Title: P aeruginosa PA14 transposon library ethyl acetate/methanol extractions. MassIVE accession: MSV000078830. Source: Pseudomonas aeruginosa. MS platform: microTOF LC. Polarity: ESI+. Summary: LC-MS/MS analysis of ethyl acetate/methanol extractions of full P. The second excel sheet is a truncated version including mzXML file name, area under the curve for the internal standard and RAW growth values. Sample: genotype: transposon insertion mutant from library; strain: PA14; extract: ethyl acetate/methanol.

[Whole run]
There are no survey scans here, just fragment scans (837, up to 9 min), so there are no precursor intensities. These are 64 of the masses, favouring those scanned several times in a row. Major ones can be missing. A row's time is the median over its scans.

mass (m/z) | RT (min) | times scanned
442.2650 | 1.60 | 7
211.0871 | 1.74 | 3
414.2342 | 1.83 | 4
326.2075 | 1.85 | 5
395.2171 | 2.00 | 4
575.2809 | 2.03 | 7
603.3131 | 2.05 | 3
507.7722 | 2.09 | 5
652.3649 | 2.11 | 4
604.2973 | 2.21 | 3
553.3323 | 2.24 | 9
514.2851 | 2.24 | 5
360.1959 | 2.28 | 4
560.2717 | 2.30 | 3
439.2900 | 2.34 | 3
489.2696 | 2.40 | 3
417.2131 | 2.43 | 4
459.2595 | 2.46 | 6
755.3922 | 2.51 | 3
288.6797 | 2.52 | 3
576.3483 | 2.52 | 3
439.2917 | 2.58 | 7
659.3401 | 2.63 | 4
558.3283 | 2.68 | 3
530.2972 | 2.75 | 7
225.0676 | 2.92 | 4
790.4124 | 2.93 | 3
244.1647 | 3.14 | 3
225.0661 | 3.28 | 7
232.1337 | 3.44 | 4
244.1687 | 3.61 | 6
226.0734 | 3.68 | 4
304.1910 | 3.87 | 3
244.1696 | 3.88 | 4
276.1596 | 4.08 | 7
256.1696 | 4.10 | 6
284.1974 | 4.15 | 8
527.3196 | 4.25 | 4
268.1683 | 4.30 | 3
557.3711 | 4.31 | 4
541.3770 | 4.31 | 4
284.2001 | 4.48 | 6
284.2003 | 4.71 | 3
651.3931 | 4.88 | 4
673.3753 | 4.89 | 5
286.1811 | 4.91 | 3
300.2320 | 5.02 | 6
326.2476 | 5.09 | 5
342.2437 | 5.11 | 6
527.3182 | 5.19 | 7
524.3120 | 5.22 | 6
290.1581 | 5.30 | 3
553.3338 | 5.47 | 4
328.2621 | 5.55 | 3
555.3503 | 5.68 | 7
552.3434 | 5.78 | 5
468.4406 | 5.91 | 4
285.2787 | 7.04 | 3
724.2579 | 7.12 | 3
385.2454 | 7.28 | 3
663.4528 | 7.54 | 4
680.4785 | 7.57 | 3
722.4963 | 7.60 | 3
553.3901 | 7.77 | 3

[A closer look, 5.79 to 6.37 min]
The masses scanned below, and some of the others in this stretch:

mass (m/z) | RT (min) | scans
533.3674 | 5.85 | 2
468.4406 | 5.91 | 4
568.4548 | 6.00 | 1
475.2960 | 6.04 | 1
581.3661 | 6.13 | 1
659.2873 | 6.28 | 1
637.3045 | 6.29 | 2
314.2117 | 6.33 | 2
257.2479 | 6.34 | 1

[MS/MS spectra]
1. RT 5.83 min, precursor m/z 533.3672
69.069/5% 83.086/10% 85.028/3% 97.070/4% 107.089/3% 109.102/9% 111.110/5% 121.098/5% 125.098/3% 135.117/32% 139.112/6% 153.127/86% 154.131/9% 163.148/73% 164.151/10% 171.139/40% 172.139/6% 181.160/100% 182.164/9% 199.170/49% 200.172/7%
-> [M+H]+ of C28H52O9; a weak lead is CCCCCCCCCC(CC(=O)OC(CCCCCCC)CC(=O)O)OC1OC(C)C(O)C(O)C1O or something close to it. (p = 0.52).
Possible structures for C28H52O9 [M+H]+ (probability):
  0.26 CCCCCCCCCC(CC(=O)OC(CCCCCCC)CC(=O)O)OC1OC(C)C(O)C(O)C1O
  0.18 CCCCCCCCCC(CC(=O)O)OC(=O)CC(CCCCCCC)OC1OC(C)C(O)C(O)C1O
  0.56 not listed
Peaks:
  69.069 = C5H9+
  83.086 = C6H11+
  109.102 = C8H13+
  135.117 = C10H15+
  139.112 = C9H15O+
  153.127 = C10H17O+
  163.148 = C12H19+
  171.139 = C10H19O2+
  181.160 = C12H21O+
  199.170 = C12H23O2+

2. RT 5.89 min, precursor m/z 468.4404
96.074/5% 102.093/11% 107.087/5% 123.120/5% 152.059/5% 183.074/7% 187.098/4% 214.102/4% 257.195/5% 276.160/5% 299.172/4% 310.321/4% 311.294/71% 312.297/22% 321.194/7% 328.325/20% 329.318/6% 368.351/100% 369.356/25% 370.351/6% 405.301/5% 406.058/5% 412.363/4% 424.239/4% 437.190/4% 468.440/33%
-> [M+H]+ of C29H57NO3; a weak lead is CCCCCCCCCCCCCCCCCC(=O)OCCN1C(C)(C)CC(O)CC1(C)C or something close to it. (p = 0.60).
Peaks:
  102.093 = C5H12NO+
  107.087 = C8H11+
  311.294 = C20H39O2+
  328.325 = C20H42NO2+
  368.351 = C23H46NO2+
  370.351 = C26H44N+
  468.440 = C29H58NO3+ precursor

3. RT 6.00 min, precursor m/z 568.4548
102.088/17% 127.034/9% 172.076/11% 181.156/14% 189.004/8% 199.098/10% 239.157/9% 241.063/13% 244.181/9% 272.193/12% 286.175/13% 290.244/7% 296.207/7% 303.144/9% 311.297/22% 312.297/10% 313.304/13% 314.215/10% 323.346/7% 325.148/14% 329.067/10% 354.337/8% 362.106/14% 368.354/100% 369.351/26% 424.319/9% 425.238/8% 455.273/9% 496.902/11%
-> Best ion formula, uncertain: C33H62NO6+. This scan alone may not settle the call. (p = 0.73).
Possible structures for C33H61NO6 [M+H]+ (probability):
  0.13 CCCCCCCCCCCCCCCCCC(=O)OCCN1C(C)(C)CC(OC(=O)CCC(=O)O)CC1(C)C (in silico)
  0.87 not listed
Peaks:
  172.076 = C11H10NO+
  199.098 = C10H15O4+
  296.207 = C13H30NO6+
  311.297 = C20H39O2+
  354.337 = C22H44NO2+
  368.354 = C23H46NO2+

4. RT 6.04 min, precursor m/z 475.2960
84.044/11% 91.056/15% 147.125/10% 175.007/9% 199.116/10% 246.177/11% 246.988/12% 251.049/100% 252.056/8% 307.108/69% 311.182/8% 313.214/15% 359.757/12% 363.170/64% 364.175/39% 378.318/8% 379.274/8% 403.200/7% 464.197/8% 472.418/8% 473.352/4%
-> Best ion formula, uncertain: C28H44O4P+.

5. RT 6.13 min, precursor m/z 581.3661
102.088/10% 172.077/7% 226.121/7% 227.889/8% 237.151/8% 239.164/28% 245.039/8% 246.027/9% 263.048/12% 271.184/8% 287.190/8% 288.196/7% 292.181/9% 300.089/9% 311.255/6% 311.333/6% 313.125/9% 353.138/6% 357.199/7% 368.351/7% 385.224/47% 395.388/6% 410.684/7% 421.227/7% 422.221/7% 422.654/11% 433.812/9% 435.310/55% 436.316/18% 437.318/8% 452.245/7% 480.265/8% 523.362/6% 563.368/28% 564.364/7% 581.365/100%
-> C30H54NaO9+; most likely C30H54O9 as [M+Na]+. No structure assigned. This scan alone may not settle the call. (p = 0.89).
Possible structures for C30H54O9 [M+Na]+ (probability):
  0.11 CCCCCCCC=CC(CC(=O)O)OC(=O)CC(CCCCCCCCC)OC1OC(C)C(O)C(O)C1O (in silico)
  0.04 CCCCCCC=CCCCC(CC(=O)OC(CCCCCCC)CC(=O)O)OC1OC(C)C(O)C(O)C1O
  0.85 not listed
Peaks:
  237.151 = C14H21O3+
  311.333 = C21H43O+
  385.224 = C20H33O7+
  395.388 = C26H51O2+
  581.365 = C30H54NaO9+ precursor

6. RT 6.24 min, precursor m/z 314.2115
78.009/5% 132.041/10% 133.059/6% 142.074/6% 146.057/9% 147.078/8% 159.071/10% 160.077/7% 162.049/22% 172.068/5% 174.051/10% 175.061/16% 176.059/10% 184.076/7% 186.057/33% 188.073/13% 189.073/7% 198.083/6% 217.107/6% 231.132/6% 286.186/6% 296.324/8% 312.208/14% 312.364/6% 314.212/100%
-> Best ion formula, uncertain: C20H28NO2+. This scan alone may not settle the call.

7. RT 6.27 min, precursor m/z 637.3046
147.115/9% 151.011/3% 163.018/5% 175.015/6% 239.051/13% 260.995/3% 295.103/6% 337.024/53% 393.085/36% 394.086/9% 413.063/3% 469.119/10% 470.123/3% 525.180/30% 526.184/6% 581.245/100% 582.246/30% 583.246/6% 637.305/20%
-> Best ion formula, uncertain: C33H51O8P2+. (p = 0.58).
Possible structures for C33H50O8P2 [M+H]+ (probability):
  0.47 CC(C)(C)c1ccc(OP2(=O)OCC3(CO2)COP(=O)(Oc2ccc(C(C)(C)C)cc2C(C)(C)C)OC3)c(C(C)(C)C)c1
  0.53 not listed
Peaks:
  147.115 = C11H15+
  175.015 = C6H8O4P+
  393.085 = C15H23O8P2+
  469.119 = C21H27O8P2+
  525.180 = C25H35O8P2+
  581.245 = C29H43O8P2+ (C4H8 lost)
  637.305 = C33H51O8P2+ precursor

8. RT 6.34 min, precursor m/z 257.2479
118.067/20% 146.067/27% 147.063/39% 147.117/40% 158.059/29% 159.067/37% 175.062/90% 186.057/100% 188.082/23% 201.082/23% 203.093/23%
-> Best ion formula, uncertain: C16H33O2+. This scan alone may not settle the call. Much of the strong signal is not assigned to this ion.

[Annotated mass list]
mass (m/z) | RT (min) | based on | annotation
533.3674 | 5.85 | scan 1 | tentatively CCCCCCCCCC(CC(=O)OC(CCCCCCC)CC(=O)O)OC1OC(C)C(O)C(O)C1O or an isomer, C28H52O9 [M+H]+
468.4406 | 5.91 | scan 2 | tentatively CCCCCCCCCCCCCCCCCC(=O)OCCN1C(C)(C)CC(O)CC1(C)C or an isomer, C29H57NO3 [M+H]+, usually a lab contaminant
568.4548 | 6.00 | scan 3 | tentatively C33H62NO6+
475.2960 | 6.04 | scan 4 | tentatively C28H44O4P+
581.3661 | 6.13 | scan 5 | probably C30H54O9 [M+Na]+
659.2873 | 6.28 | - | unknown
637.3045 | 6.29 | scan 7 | tentatively C33H51O8P2+
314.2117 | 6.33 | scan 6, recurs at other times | tentatively C20H28NO2+ (perhaps background, or a peak's tail)
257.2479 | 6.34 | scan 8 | tentatively C16H33O2+ (the spectrum may be mixed)